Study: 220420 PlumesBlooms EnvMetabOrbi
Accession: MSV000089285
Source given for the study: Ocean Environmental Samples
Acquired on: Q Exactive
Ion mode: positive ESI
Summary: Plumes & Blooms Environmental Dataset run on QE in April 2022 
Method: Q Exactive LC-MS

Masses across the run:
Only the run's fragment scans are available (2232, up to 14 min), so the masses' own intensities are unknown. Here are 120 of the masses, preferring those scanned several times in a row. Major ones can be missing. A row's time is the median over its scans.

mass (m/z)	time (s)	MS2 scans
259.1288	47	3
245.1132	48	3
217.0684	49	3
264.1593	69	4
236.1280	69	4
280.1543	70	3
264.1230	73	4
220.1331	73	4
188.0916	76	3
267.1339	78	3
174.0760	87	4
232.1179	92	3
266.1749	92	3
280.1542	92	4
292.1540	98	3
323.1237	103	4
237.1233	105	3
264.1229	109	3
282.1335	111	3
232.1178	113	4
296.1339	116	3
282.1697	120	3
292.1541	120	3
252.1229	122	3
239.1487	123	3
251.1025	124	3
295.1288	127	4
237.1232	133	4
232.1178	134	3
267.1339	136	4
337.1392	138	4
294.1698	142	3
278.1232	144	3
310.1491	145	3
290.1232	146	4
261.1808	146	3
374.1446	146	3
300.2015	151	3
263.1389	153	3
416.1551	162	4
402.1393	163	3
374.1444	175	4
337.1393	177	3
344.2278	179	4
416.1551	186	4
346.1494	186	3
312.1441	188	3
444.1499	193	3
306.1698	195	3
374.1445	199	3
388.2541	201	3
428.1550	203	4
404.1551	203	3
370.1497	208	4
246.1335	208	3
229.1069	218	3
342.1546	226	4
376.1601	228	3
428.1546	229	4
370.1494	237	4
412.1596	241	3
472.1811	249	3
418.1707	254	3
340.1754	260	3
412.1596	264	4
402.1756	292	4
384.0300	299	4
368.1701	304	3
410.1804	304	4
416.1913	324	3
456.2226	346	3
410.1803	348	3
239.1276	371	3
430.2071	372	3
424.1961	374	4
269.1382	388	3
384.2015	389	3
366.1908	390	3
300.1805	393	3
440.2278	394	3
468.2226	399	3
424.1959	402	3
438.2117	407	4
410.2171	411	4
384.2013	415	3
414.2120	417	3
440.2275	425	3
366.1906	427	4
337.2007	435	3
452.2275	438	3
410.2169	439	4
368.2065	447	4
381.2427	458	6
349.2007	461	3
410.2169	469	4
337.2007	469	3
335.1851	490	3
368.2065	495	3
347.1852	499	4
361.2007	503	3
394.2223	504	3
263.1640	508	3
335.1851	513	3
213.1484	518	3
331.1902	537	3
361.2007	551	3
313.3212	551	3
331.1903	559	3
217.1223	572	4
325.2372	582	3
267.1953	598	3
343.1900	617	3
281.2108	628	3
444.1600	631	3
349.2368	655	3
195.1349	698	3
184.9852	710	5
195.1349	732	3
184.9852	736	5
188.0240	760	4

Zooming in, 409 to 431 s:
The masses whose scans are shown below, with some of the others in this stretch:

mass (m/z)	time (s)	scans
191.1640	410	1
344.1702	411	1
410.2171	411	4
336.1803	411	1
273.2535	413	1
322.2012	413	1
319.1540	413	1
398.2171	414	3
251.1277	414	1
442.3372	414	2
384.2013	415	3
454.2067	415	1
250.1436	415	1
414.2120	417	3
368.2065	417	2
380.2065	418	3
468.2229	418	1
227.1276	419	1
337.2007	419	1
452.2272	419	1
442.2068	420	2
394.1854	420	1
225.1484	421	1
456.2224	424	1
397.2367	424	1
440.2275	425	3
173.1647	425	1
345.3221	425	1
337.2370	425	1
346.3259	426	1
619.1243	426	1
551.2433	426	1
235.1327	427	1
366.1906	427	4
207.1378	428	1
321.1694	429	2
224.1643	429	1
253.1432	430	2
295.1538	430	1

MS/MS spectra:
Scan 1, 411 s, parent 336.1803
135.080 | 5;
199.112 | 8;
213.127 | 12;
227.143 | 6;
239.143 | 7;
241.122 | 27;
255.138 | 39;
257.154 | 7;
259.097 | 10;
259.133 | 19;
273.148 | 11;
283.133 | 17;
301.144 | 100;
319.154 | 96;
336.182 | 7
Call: Ion C18H26NO5+, likely [M+NH4]+ of C18H22O5; structure open. Confidence 0.99.
Peak formulas, by exact mass: m/z 135.080 C9H11O+; m/z 199.112 C14H15O+; m/z 213.127 C15H17O+; m/z 227.143 C16H19O+; m/z 239.143 C17H19O+; m/z 241.122 C16H17O2+; m/z 255.138 C17H19O2+; m/z 257.154 C17H21O2+ (CH5NO3 lost); m/z 259.097 C15H15O4+; m/z 259.133 C16H19O3+ (C2H7NO2 lost); m/z 273.148 C17H21O3+ (CH5NO2 lost); m/z 283.133 C18H19O3+ (2 H2O + NH3 lost); m/z 301.144 C18H21O4+ (H2O + NH3 lost); m/z 319.154 C18H23O5+ (NH3 lost); m/z 336.182 precursor

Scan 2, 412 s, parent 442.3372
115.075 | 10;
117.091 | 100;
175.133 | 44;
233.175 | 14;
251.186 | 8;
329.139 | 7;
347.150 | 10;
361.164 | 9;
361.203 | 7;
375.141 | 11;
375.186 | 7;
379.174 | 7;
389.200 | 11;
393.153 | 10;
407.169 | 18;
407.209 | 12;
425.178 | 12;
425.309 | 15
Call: [M+NH4]+ of C21H44O8; probably PPG (7), CC(O)COC(C)COC(C)COC(C)COC(C)COC(C)COC(C)CO or a near isomer. Confidence 0.73. Likely class: Organooxygen compounds. A better scan would help confirm this.
Ranked candidates for C21H44O8 [M+NH4]+: 0.15 PPG (7), CC(O)COC(C)COC(C)COC(C)COC(C)COC(C)COC(C)CO; 0.85 not listed
Peak formulas, by exact mass: m/z 115.075 C6H11O2+; m/z 117.091 C6H13O2+; m/z 175.133 C9H19O3+; m/z 233.175 C12H25O4+; m/z 251.186 C12H27O5+; m/z 425.309 C21H45O8+ (NH3 lost)

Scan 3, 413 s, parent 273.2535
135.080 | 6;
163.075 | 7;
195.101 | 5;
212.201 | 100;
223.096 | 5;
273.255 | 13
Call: Tentative composition C15H33N2O2+. Confidence 0.83.
Peak formulas, by exact mass: m/z 135.080 C9H11O+; m/z 212.201 C13H26NO+ (C2H7NO lost); m/z 273.255 precursor

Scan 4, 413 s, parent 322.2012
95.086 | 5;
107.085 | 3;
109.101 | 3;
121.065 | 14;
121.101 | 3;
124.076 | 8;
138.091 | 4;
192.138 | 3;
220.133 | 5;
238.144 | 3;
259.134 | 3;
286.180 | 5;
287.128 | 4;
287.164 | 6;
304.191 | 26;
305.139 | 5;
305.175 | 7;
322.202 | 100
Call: Ion formula C18H28NO4+; adduct and structure open. Confidence 1.00.
Peak formulas, by exact mass: m/z 95.086 C7H11+; m/z 107.085 C8H11+; m/z 109.101 C8H13+; m/z 121.065 C8H9O+; m/z 121.101 C9H13+; m/z 124.076 C7H10NO+; m/z 138.091 C8H12NO+; m/z 192.138 C12H18NO+; m/z 220.133 C13H18NO2+; m/z 238.144 C13H20NO3+ (C5H8O lost); m/z 259.134 C16H19O3+; m/z 286.180 C18H24NO2+ (2 H2O lost); m/z 287.164 C18H23O3+ (H2O + NH3 lost); m/z 304.191 C18H26NO3+ (H2O lost); m/z 305.175 C18H25O4+ (NH3 lost); m/z 322.202 precursor

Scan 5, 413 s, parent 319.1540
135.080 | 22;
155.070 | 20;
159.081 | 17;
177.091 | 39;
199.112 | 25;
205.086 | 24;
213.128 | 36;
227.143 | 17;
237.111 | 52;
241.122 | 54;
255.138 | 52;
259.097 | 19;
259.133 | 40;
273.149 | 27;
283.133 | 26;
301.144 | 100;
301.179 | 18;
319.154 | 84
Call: Elutes with scan 1, and the two masses fit one molecule, C18H22O5, as [M+NH4]+ there and [M+H]+ here. The ion is then C18H23O5+.
Peak formulas, by exact mass: m/z 135.080 C9H11O+; m/z 155.070 C8H11O3+; m/z 159.081 C11H11O+; m/z 177.091 C11H13O2+; m/z 199.112 C14H15O+; m/z 205.086 C12H13O3+; m/z 213.128 C15H17O+; m/z 227.143 C16H19O+ (C2H4O4 lost); m/z 237.111 C13H17O4+ (C5H6O lost); m/z 241.122 C16H17O2+ (C2H6O3 lost); m/z 255.138 C17H19O2+ (CH2O2 + H2O lost); m/z 259.097 C15H15O4+ (C3H8O lost); m/z 259.133 C16H19O3+ (C2H4O2 lost); m/z 273.149 C17H21O3+ (CH2O2 lost); m/z 283.133 C18H19O3+ (2 H2O lost); m/z 301.144 C18H21O4+ (H2O lost); m/z 319.154 precursor

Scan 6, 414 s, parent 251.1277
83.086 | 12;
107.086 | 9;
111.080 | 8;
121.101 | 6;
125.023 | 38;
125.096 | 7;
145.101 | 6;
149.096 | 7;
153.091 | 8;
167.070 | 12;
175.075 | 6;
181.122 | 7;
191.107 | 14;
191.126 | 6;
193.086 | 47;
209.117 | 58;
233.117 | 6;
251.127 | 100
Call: Ion formula C14H19O4+; adduct and structure open. Confidence 1.00.
Peak formulas, by exact mass: m/z 83.086 C6H11+; m/z 107.086 C8H11+; m/z 111.080 C7H11O+; m/z 121.101 C9H13+; m/z 125.023 C6H5O3+; m/z 125.096 C8H13O+; m/z 145.101 C11H13+; m/z 149.096 C10H13O+; m/z 153.091 C9H13O2+ (C5H6O2 lost); m/z 167.070 C9H11O3+ (C5H8O lost); m/z 175.075 C11H11O2+ (C3H8O2 lost); m/z 181.122 C11H17O2+ (C3H2O2 lost); m/z 191.107 C12H15O2+ (C2H4O2 lost); m/z 193.086 C11H13O3+ (C3H6O lost); m/z 209.117 C12H17O3+ (C2H2O lost); m/z 233.117 C14H17O3+ (H2O lost); m/z 251.127 precursor

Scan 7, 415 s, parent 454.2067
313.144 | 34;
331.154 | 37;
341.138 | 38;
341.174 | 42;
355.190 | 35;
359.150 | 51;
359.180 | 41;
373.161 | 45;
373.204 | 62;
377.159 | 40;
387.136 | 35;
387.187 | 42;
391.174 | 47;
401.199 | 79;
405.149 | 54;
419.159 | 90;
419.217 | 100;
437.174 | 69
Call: Ion formula C22H32NO9+; adduct and structure open. A better scan would help confirm this.

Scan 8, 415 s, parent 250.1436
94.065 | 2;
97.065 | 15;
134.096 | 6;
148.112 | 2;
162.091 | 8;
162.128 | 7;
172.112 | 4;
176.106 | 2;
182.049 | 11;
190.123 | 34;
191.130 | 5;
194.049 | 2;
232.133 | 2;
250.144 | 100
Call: Ion formula C14H20NO3+; adduct and structure open. Confidence 1.00.
Peak formulas, by exact mass: m/z 94.065 C6H8N+; m/z 97.065 C6H9O+; m/z 134.096 C9H12N+; m/z 148.112 C10H14N+; m/z 162.091 C10H12NO+ (C4H8O2 lost); m/z 162.128 C11H16N+ (C3H4O3 lost); m/z 172.112 C12H14N+ (C2H6O3 lost); m/z 176.106 C11H14NO+ (C3H6O2 lost); m/z 190.123 C12H16NO+ (C2H4O2 lost); m/z 191.130 C12H17NO+•; m/z 232.133 C14H18NO2+ (H2O lost); m/z 250.144 precursor

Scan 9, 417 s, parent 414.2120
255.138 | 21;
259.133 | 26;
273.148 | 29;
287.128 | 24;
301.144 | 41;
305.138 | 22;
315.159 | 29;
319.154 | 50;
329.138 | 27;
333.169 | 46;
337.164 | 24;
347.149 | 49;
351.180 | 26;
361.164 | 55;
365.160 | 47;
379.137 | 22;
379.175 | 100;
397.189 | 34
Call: Ion C20H32NO8+, likely [M+NH4]+ of C20H28O8; structure open. Confidence 0.97.
Peak formulas, by exact mass: m/z 255.138 C17H19O2+; m/z 273.148 C17H21O3+; m/z 287.128 C17H19O4+; m/z 301.144 C18H21O4+; m/z 305.138 C17H21O5+; m/z 315.159 C19H23O4+; m/z 319.154 C18H23O5+; m/z 329.138 C19H21O5+; m/z 333.169 C19H25O5+; m/z 337.164 C18H25O6+ (C2H7NO2 lost); m/z 347.149 C19H23O6+; m/z 351.180 C19H27O6+ (CH5NO2 lost); m/z 361.164 C20H25O6+ (2 H2O + NH3 lost); m/z 365.160 C19H25O7+; m/z 379.175 C20H27O7+ (H2O + NH3 lost)

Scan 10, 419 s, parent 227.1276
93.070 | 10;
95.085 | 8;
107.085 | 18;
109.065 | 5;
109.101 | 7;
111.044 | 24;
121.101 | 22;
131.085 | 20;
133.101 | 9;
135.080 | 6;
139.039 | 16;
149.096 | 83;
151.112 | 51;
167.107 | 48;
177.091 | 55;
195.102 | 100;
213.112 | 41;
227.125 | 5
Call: Ion C12H19O4+, likely [M+H]+ of C12H18O4; structure open. Confidence 0.99.
Peak formulas, by exact mass: m/z 93.070 C7H9+; m/z 95.085 C7H11+; m/z 107.085 C8H11+; m/z 109.065 C7H9O+; m/z 109.101 C8H13+; m/z 111.044 C6H7O2+; m/z 121.101 C9H13+; m/z 131.085 C10H11+; m/z 133.101 C10H13+ (C2H6O4 lost); m/z 135.080 C9H11O+ (C3H8O3 lost); m/z 139.039 C7H7O3+ (C5H12O lost); m/z 149.096 C10H13O+ (C2H6O3 lost); m/z 151.112 C10H15O+ (C2H4O3 lost); m/z 167.107 C10H15O2+ (C2H4O2 lost); m/z 177.091 C11H13O2+; m/z 195.102 C11H15O3+ (CH4O lost); m/z 213.112 C11H17O4+ (CH2 lost)

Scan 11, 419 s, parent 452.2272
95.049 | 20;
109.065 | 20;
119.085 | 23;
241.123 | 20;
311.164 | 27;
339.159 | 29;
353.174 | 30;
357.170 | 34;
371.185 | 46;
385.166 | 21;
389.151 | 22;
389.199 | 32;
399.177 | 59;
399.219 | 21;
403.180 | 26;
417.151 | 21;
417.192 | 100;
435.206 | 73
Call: Ion C23H34NO8+, likely [M+NH4]+ of C23H30O8; structure open. Confidence 0.95.
Peak formulas, by exact mass: m/z 95.049 C6H7O+; m/z 109.065 C7H9O+; m/z 119.085 C9H11+; m/z 241.123 C16H17O2+; m/z 311.164 C20H23O3+; m/z 339.159 C21H23O4+; m/z 353.174 C22H25O4+; m/z 357.170 C21H25O5+; m/z 371.185 C22H27O5+; m/z 417.192 C23H29O7+ (H2O + NH3 lost)

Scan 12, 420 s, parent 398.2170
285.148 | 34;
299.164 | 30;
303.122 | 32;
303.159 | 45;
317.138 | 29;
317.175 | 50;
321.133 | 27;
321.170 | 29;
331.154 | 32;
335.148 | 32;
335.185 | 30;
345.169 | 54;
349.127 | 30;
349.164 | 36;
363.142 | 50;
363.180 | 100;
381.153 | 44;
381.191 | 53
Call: Ion C20H32NO7+, likely [M+NH4]+ of C20H28O7; structure open. Confidence 0.96.
Peak formulas, by exact mass: m/z 285.148 C18H21O3+; m/z 299.164 C19H23O3+; m/z 303.122 C17H19O5+; m/z 303.159 C18H23O4+; m/z 317.138 C18H21O5+; m/z 317.175 C19H25O4+; m/z 321.133 C17H21O6+; m/z 321.170 C18H25O5+ (C2H7NO2 lost); m/z 331.154 C19H23O5+; m/z 335.148 C18H23O6+; m/z 335.185 C19H27O5+ (CH5NO2 lost); m/z 345.169 C20H25O5+ (2 H2O + NH3 lost); m/z 349.164 C19H25O6+; m/z 363.180 C20H27O6+ (H2O + NH3 lost); m/z 381.191 C20H29O7+ (NH3 lost)

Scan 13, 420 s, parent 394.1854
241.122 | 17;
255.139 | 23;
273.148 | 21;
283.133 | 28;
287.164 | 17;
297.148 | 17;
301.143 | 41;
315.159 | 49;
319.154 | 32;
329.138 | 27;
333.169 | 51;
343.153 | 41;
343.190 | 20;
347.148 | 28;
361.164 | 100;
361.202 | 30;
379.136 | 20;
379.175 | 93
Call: Tentative composition C20H28NO7+. Confidence 0.75.
Peak formulas, by exact mass: m/z 241.122 C16H17O2+; m/z 255.139 C17H19O2+; m/z 273.148 C17H21O3+; m/z 283.133 C18H19O3+; m/z 287.164 C18H23O3+; m/z 297.148 C19H21O3+; m/z 301.143 C18H21O4+ (C2H7NO3 lost); m/z 315.159 C19H23O4+ (CH5NO3 lost); m/z 319.154 C18H23O5+ (C2H5NO2 lost); m/z 329.138 C19H21O5+; m/z 333.169 C19H25O5+ (CH3NO2 lost); m/z 347.148 C19H23O6+ (CH5NO lost)

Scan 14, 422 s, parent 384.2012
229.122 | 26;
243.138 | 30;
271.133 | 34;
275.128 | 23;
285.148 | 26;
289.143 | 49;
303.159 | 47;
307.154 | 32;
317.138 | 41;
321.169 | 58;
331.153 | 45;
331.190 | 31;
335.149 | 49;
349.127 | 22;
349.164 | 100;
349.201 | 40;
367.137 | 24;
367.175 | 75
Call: Ion C19H30NO7+, likely [M+NH4]+ of C19H26O7; structure open. Confidence 0.98.
Peak formulas, by exact mass: m/z 243.138 C16H19O2+; m/z 271.133 C17H19O3+; m/z 275.128 C16H19O4+; m/z 285.148 C18H21O3+; m/z 289.143 C17H21O4+; m/z 303.159 C18H23O4+; m/z 307.154 C17H23O5+ (C2H7NO2 lost); m/z 317.138 C18H21O5+; m/z 321.169 C18H25O5+ (CH5NO2 lost); m/z 331.153 C19H23O5+ (2 H2O + NH3 lost); m/z 335.149 C18H23O6+; m/z 349.164 C19H25O6+ (H2O + NH3 lost); m/z 367.175 C19H27O7+ (NH3 lost)

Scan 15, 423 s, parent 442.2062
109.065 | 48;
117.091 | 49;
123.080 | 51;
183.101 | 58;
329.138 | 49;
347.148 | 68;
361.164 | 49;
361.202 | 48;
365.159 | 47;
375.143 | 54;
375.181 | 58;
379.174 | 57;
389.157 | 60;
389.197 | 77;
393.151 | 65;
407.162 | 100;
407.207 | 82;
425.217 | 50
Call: Ion formula C21H32NO9+; adduct and structure open. Confidence 1.00.
Peak formulas, by exact mass: m/z 109.065 C7H9O+; m/z 117.091 C6H13O2+; m/z 123.080 C8H11O+; m/z 183.101 C10H15O3+; m/z 329.138 C19H21O5+; m/z 347.148 C19H23O6+; m/z 361.164 C20H25O6+; m/z 365.159 C19H25O7+ (C2H7NO2 lost); m/z 375.143 C20H23O7+

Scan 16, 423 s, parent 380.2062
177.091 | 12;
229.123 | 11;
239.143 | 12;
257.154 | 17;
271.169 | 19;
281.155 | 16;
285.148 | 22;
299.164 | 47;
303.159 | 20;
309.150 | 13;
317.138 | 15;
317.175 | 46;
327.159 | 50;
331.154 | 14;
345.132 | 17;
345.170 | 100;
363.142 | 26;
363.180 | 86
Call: Ion C20H30NO6+, likely [M+NH4]+ of C20H26O6; structure open. Confidence 0.97.
Peak formulas, by exact mass: m/z 177.091 C11H13O2+; m/z 229.123 C15H17O2+; m/z 239.143 C17H19O+; m/z 257.154 C17H21O2+; m/z 271.169 C18H23O2+; m/z 285.148 C18H21O3+; m/z 299.164 C19H23O3+; m/z 303.159 C18H23O4+ (C2H7NO2 lost); m/z 317.138 C18H21O5+; m/z 317.175 C19H25O4+ (CH5NO2 lost); m/z 327.159 C20H23O4+ (2 H2O + NH3 lost); m/z 331.154 C19H23O5+; m/z 345.170 C20H25O5+ (H2O + NH3 lost); m/z 363.180 C20H27O6+ (NH3 lost)

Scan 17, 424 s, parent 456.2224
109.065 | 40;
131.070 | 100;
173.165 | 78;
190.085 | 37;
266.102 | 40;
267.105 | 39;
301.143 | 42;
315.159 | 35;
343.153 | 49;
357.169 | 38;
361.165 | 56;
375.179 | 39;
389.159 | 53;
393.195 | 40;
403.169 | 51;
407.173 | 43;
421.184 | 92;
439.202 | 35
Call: Ion formula C22H34NO9+; adduct and structure open. Confidence 1.00.
Peak formulas, by exact mass: m/z 109.065 C7H9O+; m/z 131.070 C6H11O3+; m/z 190.085 C11H12NO2+; m/z 266.102 C13H16NO5+; m/z 315.159 C19H23O4+; m/z 343.153 C20H23O5+; m/z 357.169 C21H25O5+; m/z 361.165 C20H25O6+; m/z 389.159 C21H25O7+

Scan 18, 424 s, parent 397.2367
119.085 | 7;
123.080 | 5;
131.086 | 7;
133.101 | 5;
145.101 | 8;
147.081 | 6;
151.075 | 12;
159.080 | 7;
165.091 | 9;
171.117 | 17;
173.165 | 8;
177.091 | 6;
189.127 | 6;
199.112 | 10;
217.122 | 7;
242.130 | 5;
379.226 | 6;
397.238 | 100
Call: Ion formula C25H33O4+; adduct and structure open. Confidence 1.00. Likely class: Prenol lipids.
Peak formulas, by exact mass: m/z 119.085 C9H11+; m/z 123.080 C8H11O+; m/z 131.086 C10H11+; m/z 133.101 C10H13+; m/z 145.101 C11H13+; m/z 147.081 C10H11O+; m/z 151.075 C9H11O2+; m/z 159.080 C11H11O+; m/z 165.091 C10H13O2+; m/z 171.117 C13H15+; m/z 177.091 C11H13O2+; m/z 189.127 C13H17O+; m/z 199.112 C14H15O+; m/z 217.122 C14H17O2+; m/z 242.130 C16H18O2+•; m/z 379.226 C25H31O3+ (H2O lost); m/z 397.238 precursor

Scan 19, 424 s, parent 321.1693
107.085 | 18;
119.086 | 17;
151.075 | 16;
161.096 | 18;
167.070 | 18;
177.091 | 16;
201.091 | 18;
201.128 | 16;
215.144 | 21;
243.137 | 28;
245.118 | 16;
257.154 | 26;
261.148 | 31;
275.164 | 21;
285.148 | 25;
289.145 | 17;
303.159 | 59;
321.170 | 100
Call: Ion formula C18H25O5+; adduct and structure open. Confidence 1.00.
Peak formulas, by exact mass: m/z 107.085 C8H11+; m/z 119.086 C9H11+; m/z 151.075 C9H11O2+; m/z 161.096 C11H13O+; m/z 167.070 C9H11O3+; m/z 177.091 C11H13O2+; m/z 201.091 C13H13O2+; m/z 201.128 C14H17O+; m/z 215.144 C15H19O+; m/z 243.137 C16H19O2+ (C2H6O3 lost); m/z 245.118 C15H17O3+ (C3H8O2 lost); m/z 257.154 C17H21O2+ (CH2O2 + H2O lost); m/z 261.148 C16H21O3+ (C2H4O2 lost); m/z 275.164 C17H23O3+ (CH2O2 lost); m/z 285.148 C18H21O3+ (2 H2O lost); m/z 303.159 C18H23O4+ (H2O lost); m/z 321.170 precursor

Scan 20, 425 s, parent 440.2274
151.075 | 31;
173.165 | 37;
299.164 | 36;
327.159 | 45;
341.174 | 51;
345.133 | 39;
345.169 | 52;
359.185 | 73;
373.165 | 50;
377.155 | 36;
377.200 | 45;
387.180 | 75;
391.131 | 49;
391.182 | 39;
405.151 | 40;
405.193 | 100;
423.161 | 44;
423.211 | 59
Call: Ion formula C22H34NO8+; adduct and structure open. Confidence 1.00.
Peak formulas, by exact mass: m/z 151.075 C9H11O2+; m/z 299.164 C19H23O3+; m/z 327.159 C20H23O4+; m/z 341.174 C21H25O4+; m/z 345.133 C19H21O6+; m/z 345.169 C20H25O5+; m/z 359.185 C21H27O5+; m/z 373.165 C21H25O6+; m/z 387.180 C22H27O6+ (2 H2O + NH3 lost)

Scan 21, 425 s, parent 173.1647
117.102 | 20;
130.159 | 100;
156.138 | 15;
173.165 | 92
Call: Ion C9H21N2O+, likely [M+H]+ of C9H20N2O; structure open. Confidence 0.99. Likely class: Organic carbonic acids and derivatives.
Ranked candidates for C9H20N2O [M+H]+: 0.46 1,1-dibutylurea, CCCCN(CCCC)C(N)=O; 0.54 not listed
Peak formulas, by exact mass: m/z 117.102 C5H13N2O+ (C4H8 lost); m/z 130.159 C8H20N+ (HNCO lost); m/z 156.138 C9H18NO+ (NH3 lost); m/z 173.165 precursor

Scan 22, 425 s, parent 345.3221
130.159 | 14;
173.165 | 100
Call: Elutes with scan 21, and together they fit one molecule, C9H20N2O, as [M+H]+ there and [2M+H]+ here. That would make the ion C18H41N4O2+.
Peak formulas, by exact mass: m/z 130.159 C8H20N+; m/z 173.165 C9H21N2O+

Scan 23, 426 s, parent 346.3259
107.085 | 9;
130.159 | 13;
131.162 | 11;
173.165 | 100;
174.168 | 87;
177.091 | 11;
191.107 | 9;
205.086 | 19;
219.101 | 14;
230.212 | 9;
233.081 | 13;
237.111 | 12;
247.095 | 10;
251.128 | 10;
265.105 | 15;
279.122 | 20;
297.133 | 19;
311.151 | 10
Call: Ion formula C18H41N4O2+; adduct and structure open. What was isolated is the M+1 isotope of that ion.

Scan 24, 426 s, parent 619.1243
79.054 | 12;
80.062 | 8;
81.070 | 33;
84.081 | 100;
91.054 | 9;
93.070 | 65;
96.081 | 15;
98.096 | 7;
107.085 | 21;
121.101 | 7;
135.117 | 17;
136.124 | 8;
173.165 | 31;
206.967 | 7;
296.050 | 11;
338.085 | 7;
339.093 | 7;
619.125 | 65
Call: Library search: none. Tentative formulas, best first: C23H27N2O18+ 0.34. By mass alone: 173.165 C9H21N2O+, 135.117 C10H15+, 121.101 C9H13+, 107.085 C8H11+, 98.096 C6H12N+, 96.081 C6H10N+, 93.070 C7H9+, 91.054 C7H7+, 84.081 C5H10N+, 81.070 C6H9+, 79.054 C6H7+.

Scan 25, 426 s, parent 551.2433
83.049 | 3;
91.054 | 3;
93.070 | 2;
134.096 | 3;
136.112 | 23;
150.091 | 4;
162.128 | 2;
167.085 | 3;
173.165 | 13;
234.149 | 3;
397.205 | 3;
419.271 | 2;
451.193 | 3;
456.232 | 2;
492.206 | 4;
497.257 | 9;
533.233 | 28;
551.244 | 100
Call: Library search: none. Tentative formulas, best first: C29H41Cl2N2O4+ 0.22. Losses from the precursor: H2O to 533.233. By mass alone: 173.165 C9H21N2O+, 162.128 C11H16N+, 150.091 C9H12NO+, 136.112 C9H14N+, 134.096 C9H12N+, 93.070 C7H9+, 91.054 C7H7+, 83.049 C5H7O+.

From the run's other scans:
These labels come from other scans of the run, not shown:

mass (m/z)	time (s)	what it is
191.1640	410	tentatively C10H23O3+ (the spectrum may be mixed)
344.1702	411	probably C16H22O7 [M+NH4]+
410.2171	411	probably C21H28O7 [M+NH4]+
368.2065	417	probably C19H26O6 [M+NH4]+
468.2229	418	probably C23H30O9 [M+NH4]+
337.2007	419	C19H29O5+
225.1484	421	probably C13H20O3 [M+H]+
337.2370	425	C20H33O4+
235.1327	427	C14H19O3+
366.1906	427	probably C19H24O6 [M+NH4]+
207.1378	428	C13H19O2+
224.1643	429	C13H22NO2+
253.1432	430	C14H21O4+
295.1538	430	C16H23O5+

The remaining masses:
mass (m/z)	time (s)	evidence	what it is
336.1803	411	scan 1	probably C18H22O5 [M+NH4]+
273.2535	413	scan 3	tentatively C15H33N2O2+
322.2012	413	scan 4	C18H28NO4+
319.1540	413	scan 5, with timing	probably [M+H]+ of the molecule that gives 336.1803 (C18H22O5)
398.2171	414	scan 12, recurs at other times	probably C20H28O7 [M+NH4]+ (perhaps background, or a peak's tail)
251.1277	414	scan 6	C14H19O4+
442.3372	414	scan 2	likely PPG (7) or an isomer, C21H44O8 [M+NH4]+, usually a lab contaminant
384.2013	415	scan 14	probably C19H26O7 [M+NH4]+
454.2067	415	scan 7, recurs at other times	probably C22H32NO9+ (perhaps background, or a peak's tail)
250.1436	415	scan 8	C14H20NO3+
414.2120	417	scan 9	probably C20H28O8 [M+NH4]+
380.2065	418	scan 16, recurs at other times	probably C20H26O6 [M+NH4]+ (perhaps background, or a peak's tail)
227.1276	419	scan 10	probably C12H18O4 [M+H]+
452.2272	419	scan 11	probably C23H30O8 [M+NH4]+
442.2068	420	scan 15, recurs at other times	C21H32NO9+ (perhaps background, or a peak's tail)
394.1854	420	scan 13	tentatively C20H28NO7+
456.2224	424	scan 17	C22H34NO9+
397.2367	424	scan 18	C25H33O4+
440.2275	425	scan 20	C22H34NO8+
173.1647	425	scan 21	probably C9H20N2O [M+H]+
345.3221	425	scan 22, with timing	probably [2M+H]+ of the molecule that gives 173.1647 (C9H20N2O)
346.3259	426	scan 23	perhaps an isotope peak of C18H41N4O2+
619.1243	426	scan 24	unknown
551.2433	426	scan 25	unknown
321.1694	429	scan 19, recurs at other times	C18H25O5+ (perhaps background, or a peak's tail)

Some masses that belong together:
- At 411 s, 2 masses probably come from one molecule, C18H22O5: 336.1803 [M+NH4]+ and 319.1540 [M+H]+.
- At 425 s, 2 masses probably come from one molecule, C9H20N2O: 173.1647 [M+H]+ and 345.3221 [2M+H]+.